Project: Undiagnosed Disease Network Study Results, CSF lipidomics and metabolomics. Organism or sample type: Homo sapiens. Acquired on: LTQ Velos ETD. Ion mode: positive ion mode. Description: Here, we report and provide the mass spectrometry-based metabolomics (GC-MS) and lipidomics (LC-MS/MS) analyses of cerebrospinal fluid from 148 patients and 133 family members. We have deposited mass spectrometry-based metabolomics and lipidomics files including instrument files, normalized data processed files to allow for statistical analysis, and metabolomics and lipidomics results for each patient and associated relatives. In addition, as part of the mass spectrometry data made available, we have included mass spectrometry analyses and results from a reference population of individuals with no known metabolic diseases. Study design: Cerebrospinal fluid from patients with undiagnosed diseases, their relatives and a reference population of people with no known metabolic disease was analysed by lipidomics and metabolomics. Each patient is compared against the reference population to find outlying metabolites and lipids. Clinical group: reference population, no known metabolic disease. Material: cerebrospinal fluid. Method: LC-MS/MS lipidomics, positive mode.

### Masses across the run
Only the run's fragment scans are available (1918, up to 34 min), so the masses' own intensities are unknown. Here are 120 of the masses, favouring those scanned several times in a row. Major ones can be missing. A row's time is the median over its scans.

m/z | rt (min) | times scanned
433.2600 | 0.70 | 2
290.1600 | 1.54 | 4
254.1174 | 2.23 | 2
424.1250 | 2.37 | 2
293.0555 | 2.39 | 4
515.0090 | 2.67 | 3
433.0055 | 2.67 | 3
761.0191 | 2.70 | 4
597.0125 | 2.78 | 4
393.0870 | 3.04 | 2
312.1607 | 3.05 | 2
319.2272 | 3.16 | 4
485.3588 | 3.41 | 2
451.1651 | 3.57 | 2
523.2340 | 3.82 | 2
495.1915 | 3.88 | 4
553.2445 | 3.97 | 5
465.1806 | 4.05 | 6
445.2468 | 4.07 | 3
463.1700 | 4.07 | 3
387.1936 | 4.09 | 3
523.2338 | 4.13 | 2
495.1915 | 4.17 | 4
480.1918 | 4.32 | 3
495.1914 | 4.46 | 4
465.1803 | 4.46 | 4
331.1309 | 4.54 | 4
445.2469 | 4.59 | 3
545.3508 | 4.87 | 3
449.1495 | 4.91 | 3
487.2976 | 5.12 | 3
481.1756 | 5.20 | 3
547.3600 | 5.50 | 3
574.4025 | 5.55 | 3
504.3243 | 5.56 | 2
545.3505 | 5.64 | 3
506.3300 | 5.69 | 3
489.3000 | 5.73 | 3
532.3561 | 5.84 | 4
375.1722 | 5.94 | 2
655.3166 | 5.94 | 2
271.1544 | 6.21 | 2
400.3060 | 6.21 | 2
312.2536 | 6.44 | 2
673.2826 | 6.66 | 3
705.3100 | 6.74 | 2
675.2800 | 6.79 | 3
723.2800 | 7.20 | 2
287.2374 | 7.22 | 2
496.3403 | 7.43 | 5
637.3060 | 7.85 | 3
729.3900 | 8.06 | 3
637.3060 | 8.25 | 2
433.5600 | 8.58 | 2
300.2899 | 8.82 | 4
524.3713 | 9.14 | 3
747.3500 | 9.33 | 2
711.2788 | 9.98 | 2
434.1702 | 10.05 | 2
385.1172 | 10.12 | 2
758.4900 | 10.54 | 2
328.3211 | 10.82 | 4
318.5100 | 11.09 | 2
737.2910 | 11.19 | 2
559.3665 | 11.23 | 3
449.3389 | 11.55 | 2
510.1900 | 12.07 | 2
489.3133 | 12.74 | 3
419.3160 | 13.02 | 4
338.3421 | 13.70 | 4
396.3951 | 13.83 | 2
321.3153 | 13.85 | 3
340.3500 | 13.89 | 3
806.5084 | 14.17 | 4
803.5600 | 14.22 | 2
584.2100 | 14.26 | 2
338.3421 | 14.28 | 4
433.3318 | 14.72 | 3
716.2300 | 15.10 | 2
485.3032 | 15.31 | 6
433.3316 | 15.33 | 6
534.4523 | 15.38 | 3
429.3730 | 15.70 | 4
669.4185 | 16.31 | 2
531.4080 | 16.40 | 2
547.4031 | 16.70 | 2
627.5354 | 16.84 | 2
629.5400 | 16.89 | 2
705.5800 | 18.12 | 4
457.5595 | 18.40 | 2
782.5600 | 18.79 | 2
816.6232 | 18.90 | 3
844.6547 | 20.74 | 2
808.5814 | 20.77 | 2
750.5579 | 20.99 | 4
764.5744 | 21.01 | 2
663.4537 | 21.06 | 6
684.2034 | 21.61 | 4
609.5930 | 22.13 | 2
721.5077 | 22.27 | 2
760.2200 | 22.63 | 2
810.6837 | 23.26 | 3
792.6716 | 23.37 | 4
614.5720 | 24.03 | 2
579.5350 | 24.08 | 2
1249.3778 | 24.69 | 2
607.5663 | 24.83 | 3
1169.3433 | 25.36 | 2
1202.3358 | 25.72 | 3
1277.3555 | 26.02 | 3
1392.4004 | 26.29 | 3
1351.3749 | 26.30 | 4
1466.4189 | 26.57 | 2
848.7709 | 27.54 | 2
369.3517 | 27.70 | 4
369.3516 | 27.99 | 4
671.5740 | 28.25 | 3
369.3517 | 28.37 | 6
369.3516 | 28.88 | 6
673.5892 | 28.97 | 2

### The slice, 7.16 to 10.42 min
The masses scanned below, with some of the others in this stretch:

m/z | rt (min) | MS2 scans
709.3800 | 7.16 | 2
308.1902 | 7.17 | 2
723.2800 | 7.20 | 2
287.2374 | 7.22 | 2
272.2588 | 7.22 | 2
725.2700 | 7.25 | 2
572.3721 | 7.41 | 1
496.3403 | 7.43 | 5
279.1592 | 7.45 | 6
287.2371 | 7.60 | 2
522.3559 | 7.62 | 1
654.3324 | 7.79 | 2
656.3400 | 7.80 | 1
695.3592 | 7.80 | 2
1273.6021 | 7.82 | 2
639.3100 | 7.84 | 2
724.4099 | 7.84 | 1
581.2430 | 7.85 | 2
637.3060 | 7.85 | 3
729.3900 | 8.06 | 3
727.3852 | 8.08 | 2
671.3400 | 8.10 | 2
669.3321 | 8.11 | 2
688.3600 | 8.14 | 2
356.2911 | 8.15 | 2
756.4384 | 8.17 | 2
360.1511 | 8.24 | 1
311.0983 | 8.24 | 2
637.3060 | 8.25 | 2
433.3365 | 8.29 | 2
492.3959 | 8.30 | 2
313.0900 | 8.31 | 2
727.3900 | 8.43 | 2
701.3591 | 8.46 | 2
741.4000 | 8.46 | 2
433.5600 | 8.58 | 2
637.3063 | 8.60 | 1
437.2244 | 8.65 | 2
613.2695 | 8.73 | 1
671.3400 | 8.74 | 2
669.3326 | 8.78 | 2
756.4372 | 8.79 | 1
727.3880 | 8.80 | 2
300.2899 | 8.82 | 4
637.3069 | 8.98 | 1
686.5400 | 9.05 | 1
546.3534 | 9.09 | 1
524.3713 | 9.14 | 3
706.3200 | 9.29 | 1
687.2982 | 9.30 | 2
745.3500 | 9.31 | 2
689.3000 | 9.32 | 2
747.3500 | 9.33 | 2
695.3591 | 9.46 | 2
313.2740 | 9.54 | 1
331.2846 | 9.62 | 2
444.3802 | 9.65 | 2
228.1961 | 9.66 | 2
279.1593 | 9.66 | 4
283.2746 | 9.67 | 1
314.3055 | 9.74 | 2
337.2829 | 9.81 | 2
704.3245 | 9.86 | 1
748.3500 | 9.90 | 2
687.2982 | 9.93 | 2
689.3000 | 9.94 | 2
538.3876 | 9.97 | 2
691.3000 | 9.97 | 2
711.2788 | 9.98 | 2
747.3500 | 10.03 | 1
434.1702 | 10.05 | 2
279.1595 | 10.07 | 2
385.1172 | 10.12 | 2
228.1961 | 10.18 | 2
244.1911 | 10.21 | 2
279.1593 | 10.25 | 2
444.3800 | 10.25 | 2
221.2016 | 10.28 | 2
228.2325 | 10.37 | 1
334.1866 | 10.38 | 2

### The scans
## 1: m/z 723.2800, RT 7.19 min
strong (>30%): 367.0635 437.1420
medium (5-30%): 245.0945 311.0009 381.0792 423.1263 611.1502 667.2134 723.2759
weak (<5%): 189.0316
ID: Candidate ion formulas, none certain: C28H48N2NaO18+, score 0.10.

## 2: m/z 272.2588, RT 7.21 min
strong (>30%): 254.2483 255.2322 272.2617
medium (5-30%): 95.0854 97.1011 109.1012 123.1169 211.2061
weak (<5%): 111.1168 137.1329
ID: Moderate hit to Myristoyl Ethanolamide, O=C(CCCCCCCCCCCCC)NCCO; C16H33NO2 as [M+H]+. The formula is firmer than the structure. In shorthand, NAE 14:0. Chain isomers are possible.
Peak formulas, by exact mass: 95.0854 C7H11+; 97.1011 C7H13+ (loss of C9H21NO2); 109.1012 C8H13+; 111.1168 C8H15+ (loss of C8H19NO2); 123.1169 C9H15+; 211.2061 C14H27O+ (loss of C2H7NO); 254.2483 C16H32NO+ (loss of H2O); 255.2322 C16H31O2+ (loss of NH3); 272.2617 C16H34NO2+ (precursor)

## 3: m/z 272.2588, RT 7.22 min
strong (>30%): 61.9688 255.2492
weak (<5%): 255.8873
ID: Ion formula C16H34NO2+; adduct and structure open. Much of the strong signal is not assigned to this ion.

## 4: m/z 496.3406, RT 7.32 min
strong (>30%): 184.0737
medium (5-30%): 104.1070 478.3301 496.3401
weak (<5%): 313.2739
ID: Fragments are those of a lysophosphatidylcholine. Mass fits LPC 16:0, C24H50NO7P, as [M+H]+. Branching and the place of the chain on the backbone are not determined.
Peak formulas, by exact mass: 104.1070 C5H14NO+; 184.0737 C5H15NO4P+; 478.3301 C24H49NO6P+ (loss of H2O); 496.3401 C24H51NO7P+ (precursor)

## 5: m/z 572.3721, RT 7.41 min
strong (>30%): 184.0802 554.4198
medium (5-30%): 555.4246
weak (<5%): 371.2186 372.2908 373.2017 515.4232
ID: Ion formula C30H55NO7P+; adduct and structure open. A better scan would help confirm this.

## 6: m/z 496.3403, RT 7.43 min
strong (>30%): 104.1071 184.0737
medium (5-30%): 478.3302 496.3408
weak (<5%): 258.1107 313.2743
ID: Fragments are those of a lysophosphatidylcholine. Mass fits LPC 16:0, C24H50NO7P, as [M+H]+. The spectrum gives chain length, not branching or attachment site.
Peak formulas, by exact mass: 104.1071 C5H14NO+; 184.0737 C5H15NO4P+; 478.3302 C24H49NO6P+ (loss of H2O); 496.3408 C24H51NO7P+ (precursor)

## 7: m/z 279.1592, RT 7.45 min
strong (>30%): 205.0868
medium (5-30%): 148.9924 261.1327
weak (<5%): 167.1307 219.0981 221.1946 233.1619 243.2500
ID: Ion formula probably C16H23O4+. (p = 0.87).
Peak formulas, by exact mass: 205.0868 C12H13O3+ (loss of C4H10O)

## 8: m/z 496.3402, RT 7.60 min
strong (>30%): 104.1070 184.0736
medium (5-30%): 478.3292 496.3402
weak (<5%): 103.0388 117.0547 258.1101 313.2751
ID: Lipid: LPC 16:0 (C24H50NO7P, [M+H]+). Branching and the place of the chain on the backbone are not determined.
Peak formulas, by exact mass: 104.1070 C5H14NO+; 184.0736 C5H15NO4P+; 478.3292 C24H49NO6P+ (loss of H2O); 496.3402 C24H51NO7P+ (precursor)

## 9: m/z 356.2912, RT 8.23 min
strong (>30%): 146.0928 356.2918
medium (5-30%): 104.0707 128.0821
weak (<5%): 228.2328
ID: C19H38N3O3+; most likely C19H37N3O3 as [M+H]+. No structure assigned. (p = 0.98).
Possible structures for C19H37N3O3 [M+H]+ (probability): 0.15 CCCCCCCCCCCCCC(=O)NC(=N)N(C)CC(=O)OC (in silico); 0.85 other
Peak formulas, by exact mass: 104.0707 C4H10NO2+; 128.0821 C5H10N3O+; 146.0928 C5H12N3O2+; 356.2918 C19H38N3O3+ (precursor)

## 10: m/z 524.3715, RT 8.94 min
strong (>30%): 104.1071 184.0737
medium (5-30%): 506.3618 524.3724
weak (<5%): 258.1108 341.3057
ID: LPC 18:0, C26H54NO7P, [M+H]+; lysophosphatidylcholine by its class-specific fragments.
Peak formulas, by exact mass: 104.1071 C5H14NO+; 184.0737 C5H15NO4P+; 506.3618 C26H53NO6P+ (loss of H2O); 524.3724 C26H55NO7P+ (precursor)

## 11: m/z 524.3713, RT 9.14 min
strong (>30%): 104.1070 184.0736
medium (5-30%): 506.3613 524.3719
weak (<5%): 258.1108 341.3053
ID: Lipid: LPC 18:0 (C26H54NO7P, [M+H]+).
Peak formulas, by exact mass: 104.1070 C5H14NO+; 184.0736 C5H15NO4P+; 506.3613 C26H53NO6P+ (loss of H2O); 524.3719 C26H55NO7P+ (precursor)

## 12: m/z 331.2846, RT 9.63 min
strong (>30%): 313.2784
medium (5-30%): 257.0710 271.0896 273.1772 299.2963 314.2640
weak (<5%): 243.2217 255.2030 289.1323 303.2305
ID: Ion formula probably C19H39O4+.

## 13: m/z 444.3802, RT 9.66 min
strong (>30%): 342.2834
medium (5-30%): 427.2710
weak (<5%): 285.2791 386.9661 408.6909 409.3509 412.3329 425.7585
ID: Ion formula probably C24H50N3O4+. A better scan would help confirm this. Much of the strong signal is not assigned to this ion.

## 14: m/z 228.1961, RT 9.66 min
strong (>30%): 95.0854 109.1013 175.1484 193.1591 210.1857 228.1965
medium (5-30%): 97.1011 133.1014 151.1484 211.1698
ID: Ion formula C13H26NO2+; adduct and structure open. (p = 1.00). Class: Fatty Acyls.
Peak formulas, by exact mass: 95.0854 C7H11+ (loss of C6H15NO2); 97.1011 C7H13+ (loss of C6H13NO2); 109.1013 C8H13+ (loss of C5H13NO2); 133.1014 C10H13+; 151.1484 C11H19+ (loss of C2H7NO2); 175.1484 C13H19+ (loss of 2 H2O + NH3); 193.1591 C13H21O+ (loss of H2O + NH3); 210.1857 C13H24NO+ (loss of H2O); 211.1698 C13H23O2+ (loss of NH3); 228.1965 C13H26NO2+ (precursor)

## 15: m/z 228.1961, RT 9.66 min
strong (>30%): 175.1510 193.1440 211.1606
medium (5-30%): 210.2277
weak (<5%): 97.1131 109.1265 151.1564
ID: Ion formula probably C13H26NO2+. Much of the strong signal is not assigned to this ion.

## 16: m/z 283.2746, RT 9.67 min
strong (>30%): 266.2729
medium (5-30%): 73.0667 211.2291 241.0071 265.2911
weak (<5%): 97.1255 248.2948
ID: Ion formula probably C17H35N2O+. (p = 0.77)

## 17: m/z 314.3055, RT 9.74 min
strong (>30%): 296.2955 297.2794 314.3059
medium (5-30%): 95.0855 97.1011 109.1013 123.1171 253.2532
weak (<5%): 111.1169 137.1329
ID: Neutral formula C19H39NO2 ([M+H]+); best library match Heptadecanoyl Ethanolamide, SMILES CCCCCCCCCCCCCCCCC(=O)NCCO. Shorthand NAE 17:0. The spectrum does not place double bonds or branches.
Peak formulas, by exact mass: 95.0855 C7H11+; 97.1011 C7H13+; 109.1013 C8H13+; 111.1169 C8H15+; 123.1171 C9H15+; 253.2532 C17H33O+ (loss of C2H7NO); 296.2955 C19H38NO+ (loss of H2O); 297.2794 C19H37O2+ (loss of NH3); 314.3059 C19H40NO2+ (precursor)

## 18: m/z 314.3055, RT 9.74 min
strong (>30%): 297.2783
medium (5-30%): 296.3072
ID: Ion formula C19H40NO2+; adduct and structure open.

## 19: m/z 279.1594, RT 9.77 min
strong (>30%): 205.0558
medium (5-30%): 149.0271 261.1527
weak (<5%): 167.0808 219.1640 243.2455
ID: Ion formula C16H23O4+; adduct and structure open. A better scan would help confirm this. Much of the strong signal is not assigned to this ion.

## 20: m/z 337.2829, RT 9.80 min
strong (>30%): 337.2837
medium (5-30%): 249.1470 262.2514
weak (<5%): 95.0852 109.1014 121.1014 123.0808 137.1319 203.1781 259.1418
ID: Neutral losses: C2H5NO2 to 262.2514. By mass alone: 123.0808 C8H11O+, 121.1014 C9H13+, 109.1014 C8H13+.

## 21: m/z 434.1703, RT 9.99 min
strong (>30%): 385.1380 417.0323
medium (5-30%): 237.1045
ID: Likely Lubeluzole, CN(c1nc2ccccc2s1)C1CCN(CC(O)COc2ccc(F)c(F)c2)CC1 (C22H25F2N3O2S, [M+H]+). A better scan would help confirm this. (p = 0.71).
Possible structures for C22H25F2N3O2S [M+H]+ (probability): 0.71 Lubeluzole, CN(c1nc2ccccc2s1)C1CCN(CC(O)COc2ccc(F)c(F)c2)CC1; 0.29 other
Peak formulas, by exact mass: 237.1045 C12H14FN2O2+ (loss of C10H12FNS); 385.1380 C21H22FN2O2S+ (loss of CH4FN)

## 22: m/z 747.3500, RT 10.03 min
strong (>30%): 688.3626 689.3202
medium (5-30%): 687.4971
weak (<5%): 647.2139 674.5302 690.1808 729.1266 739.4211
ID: Candidate ion formulas, none certain: C33H60KN2O12S+, score 0.11.

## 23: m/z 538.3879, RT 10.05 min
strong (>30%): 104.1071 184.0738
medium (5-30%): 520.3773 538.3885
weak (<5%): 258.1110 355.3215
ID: [M+H]+ of LPC 19:0, C27H56NO7P (rule-based lipid annotation). The spectrum gives chain length, not branching or attachment site.
Peak formulas, by exact mass: 104.1071 C5H14NO+; 184.0738 C5H15NO4P+; 520.3773 C27H55NO6P+ (loss of H2O); 538.3885 C27H57NO7P+ (precursor)

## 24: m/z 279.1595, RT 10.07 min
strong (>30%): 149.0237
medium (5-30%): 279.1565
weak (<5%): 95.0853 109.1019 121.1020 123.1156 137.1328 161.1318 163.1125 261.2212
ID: [M+H]+ of C16H22O4; a weak lead is Dibutyl phthalate, CCCCOC(=O)c1ccccc1C(=O)OCCCC or something close to it. (p = 0.51). Class: Benzene and substituted derivatives.
Peak formulas, by exact mass: 149.0237 C8H5O3+ (loss of C8H18O); 279.1565 C16H23O4+ (precursor)

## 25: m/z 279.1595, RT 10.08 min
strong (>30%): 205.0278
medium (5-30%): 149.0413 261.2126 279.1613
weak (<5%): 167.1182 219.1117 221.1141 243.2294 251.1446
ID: Ion formula C16H23O4+; adduct and structure open. A better scan would help confirm this. Much of the strong signal is not assigned to this ion.

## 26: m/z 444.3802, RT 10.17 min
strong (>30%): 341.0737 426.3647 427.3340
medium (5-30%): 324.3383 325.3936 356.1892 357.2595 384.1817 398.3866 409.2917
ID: Reads as siloxane background ion. A better scan would help confirm this. (p = 0.93)

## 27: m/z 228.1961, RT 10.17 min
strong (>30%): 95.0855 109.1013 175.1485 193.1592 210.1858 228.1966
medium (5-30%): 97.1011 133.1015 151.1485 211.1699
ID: Ion formula C13H26NO2+; adduct and structure open. (p = 1.00).
Peak formulas, by exact mass: 95.0855 C7H11+ (loss of C6H15NO2); 97.1011 C7H13+ (loss of C6H13NO2); 109.1013 C8H13+ (loss of C5H13NO2); 133.1015 C10H13+; 151.1485 C11H19+ (loss of C2H7NO2); 175.1485 C13H19+ (loss of 2 H2O + NH3); 193.1592 C13H21O+ (loss of H2O + NH3); 210.1858 C13H24NO+ (loss of H2O); 211.1699 C13H23O2+ (loss of NH3); 228.1966 C13H26NO2+ (precursor)

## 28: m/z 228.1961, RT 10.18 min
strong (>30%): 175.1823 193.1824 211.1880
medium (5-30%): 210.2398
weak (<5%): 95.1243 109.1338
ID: Ion formula probably C13H26NO2+. A better scan would help confirm this. Much of the strong signal is not assigned to this ion.

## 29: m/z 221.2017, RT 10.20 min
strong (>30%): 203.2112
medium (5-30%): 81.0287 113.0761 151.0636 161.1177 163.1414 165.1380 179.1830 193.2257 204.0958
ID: Neutral losses: C4H8 to 165.1380.

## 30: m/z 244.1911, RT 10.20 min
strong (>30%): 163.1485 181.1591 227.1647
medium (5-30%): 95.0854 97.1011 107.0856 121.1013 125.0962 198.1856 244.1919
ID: Ion formula C13H26NO3+; adduct and structure open. (p = 1.00).
Peak formulas, by exact mass: 95.0854 C7H11+ (loss of C6H15NO3); 97.1011 C7H13+ (loss of C6H13NO3); 107.0856 C8H11+; 121.1013 C9H13+; 125.0962 C8H13O+ (loss of C5H13NO2); 163.1485 C12H19+; 181.1591 C12H21O+ (loss of CH5NO2); 198.1856 C12H24NO+ (loss of CH2O2); 227.1647 C13H23O3+ (loss of NH3); 244.1919 C13H26NO3+ (precursor)

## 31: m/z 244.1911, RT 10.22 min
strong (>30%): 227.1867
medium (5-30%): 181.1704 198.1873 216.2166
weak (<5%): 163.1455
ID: Ion formula probably C13H26NO3+. A better scan would help confirm this.

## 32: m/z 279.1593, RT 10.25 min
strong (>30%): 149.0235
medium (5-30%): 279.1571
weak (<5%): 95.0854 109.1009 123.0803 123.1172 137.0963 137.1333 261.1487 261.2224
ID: C16H23O4+; most likely C16H22O4 as [M+H]+. No structure assigned. (p = 0.95). Class: Benzene and substituted derivatives.
Peak formulas, by exact mass: 123.0803 C8H11O+ (loss of C8H12O3); 137.0963 C9H13O+ (loss of C7H10O3); 149.0235 C8H5O3+ (loss of C8H18O); 279.1571 C16H23O4+ (precursor)

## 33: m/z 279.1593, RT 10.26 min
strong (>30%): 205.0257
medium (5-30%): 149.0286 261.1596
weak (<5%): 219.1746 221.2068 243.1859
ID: Ion formula C16H23O4+; adduct and structure open. A better scan would help confirm this. Much of the strong signal is not assigned to this ion.

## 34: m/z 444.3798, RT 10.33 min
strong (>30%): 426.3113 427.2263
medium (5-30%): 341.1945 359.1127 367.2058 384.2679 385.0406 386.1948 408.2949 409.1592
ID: Reads as siloxane background ion. A better scan would help confirm this. (p = 0.93)

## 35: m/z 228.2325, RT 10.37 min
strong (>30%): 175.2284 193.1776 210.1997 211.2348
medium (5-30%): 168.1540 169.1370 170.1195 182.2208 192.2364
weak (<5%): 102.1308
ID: Ion formula probably C14H30NO+. A better scan would help confirm this.

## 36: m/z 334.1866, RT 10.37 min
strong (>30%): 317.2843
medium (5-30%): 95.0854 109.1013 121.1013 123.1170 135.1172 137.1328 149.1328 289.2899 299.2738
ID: By mass alone: 137.1328 C10H17+, 135.1172 C10H15+, 123.1170 C9H15+, 121.1013 C9H13+, 109.1013 C8H13+, 95.0854 C7H11+.

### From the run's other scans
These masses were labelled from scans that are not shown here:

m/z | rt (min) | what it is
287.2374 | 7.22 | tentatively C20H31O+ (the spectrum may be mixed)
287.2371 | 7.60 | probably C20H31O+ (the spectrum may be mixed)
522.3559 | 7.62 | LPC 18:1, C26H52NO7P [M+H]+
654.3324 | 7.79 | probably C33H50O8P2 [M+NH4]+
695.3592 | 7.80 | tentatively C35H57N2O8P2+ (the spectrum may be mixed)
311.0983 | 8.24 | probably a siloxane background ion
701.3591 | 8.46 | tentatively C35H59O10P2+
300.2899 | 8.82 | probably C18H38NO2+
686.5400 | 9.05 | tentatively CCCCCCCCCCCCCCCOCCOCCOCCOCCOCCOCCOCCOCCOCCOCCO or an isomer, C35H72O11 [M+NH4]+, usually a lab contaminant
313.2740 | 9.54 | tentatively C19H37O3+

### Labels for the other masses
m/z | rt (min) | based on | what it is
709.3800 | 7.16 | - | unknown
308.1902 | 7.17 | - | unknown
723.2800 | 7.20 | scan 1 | unknown
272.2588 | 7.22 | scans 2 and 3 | tentatively Myristoyl Ethanolamide or an isomer, C16H33NO2 [M+H]+
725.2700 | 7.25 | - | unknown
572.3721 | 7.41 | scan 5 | probably C30H55NO7P+
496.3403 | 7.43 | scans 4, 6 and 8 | LPC 16:0, C24H50NO7P [M+H]+
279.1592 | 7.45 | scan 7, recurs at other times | tentatively C16H23O4+ (perhaps background, or a peak's tail)
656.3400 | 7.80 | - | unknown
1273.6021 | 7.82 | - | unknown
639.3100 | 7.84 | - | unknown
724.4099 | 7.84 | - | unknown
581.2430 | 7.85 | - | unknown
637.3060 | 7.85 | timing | probably [M+H]+ of the molecule that gives 654.3324 (C33H50O8P2)
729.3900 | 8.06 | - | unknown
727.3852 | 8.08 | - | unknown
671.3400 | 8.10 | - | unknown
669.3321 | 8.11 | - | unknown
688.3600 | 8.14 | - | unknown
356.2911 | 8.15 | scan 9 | probably C19H37N3O3 [M+H]+
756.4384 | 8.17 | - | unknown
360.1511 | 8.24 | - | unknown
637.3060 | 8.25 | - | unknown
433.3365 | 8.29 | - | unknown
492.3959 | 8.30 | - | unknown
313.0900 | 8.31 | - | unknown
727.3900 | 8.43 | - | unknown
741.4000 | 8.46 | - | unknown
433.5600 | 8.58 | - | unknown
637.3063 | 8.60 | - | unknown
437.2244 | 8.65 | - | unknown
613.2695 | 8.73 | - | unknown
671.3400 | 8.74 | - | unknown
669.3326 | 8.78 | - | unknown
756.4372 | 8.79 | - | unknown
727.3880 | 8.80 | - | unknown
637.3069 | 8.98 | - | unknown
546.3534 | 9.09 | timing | probably [M+Na]+ of the molecule that gives 524.3713 (LPC 18:0)
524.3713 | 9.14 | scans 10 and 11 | LPC 18:0, C26H54NO7P [M+H]+
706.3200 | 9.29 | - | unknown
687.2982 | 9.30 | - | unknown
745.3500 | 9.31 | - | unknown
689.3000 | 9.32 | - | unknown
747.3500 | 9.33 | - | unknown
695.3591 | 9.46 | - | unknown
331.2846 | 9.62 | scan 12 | tentatively C19H39O4+
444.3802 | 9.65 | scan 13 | tentatively C24H50N3O4+ (the spectrum may be mixed)
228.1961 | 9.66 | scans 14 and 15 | C13H26NO2+
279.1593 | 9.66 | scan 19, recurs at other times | probably C16H23O4+ (the spectrum may be mixed) (perhaps background, or a peak's tail)
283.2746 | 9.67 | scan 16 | tentatively C17H35N2O+
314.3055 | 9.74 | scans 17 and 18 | putatively Heptadecanoyl Ethanolamide or an isomer, C19H39NO2 [M+H]+
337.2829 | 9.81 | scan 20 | unknown
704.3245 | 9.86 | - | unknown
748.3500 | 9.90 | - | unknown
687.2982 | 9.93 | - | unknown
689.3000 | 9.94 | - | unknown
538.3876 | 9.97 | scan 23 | LPC 19:0, C27H56NO7P [M+H]+
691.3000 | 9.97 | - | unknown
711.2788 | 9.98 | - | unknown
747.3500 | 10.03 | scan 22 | unknown
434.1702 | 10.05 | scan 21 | likely Lubeluzole, C22H25F2N3O2S [M+H]+
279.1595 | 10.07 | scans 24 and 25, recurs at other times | tentatively Dibutyl phthalate or an isomer, C16H22O4 [M+H]+, usually a lab contaminant (perhaps background, or a peak's tail)
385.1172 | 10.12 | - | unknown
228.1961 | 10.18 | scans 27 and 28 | C13H26NO2+
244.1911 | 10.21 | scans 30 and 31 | C13H26NO3+
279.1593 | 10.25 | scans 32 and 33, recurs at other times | probably C16H22O4 [M+H]+ (perhaps background, or a peak's tail)
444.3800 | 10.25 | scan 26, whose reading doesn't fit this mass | unknown
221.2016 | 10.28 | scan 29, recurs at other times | unknown (perhaps background, or a peak's tail)
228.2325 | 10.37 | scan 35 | tentatively C14H30NO+
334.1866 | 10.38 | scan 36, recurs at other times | unknown (perhaps background, or a peak's tail)

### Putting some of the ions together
- At 7.79 min, 2 masses probably come from one molecule, C33H50O8P2: 654.3324 [M+NH4]+ and 637.3060 [M+H]+.
- At 9.14 min, 2 masses probably come from one molecule, LPC 18:0 (C26H54NO7P): 524.3713 [M+H]+ and 546.3534 [M+Na]+.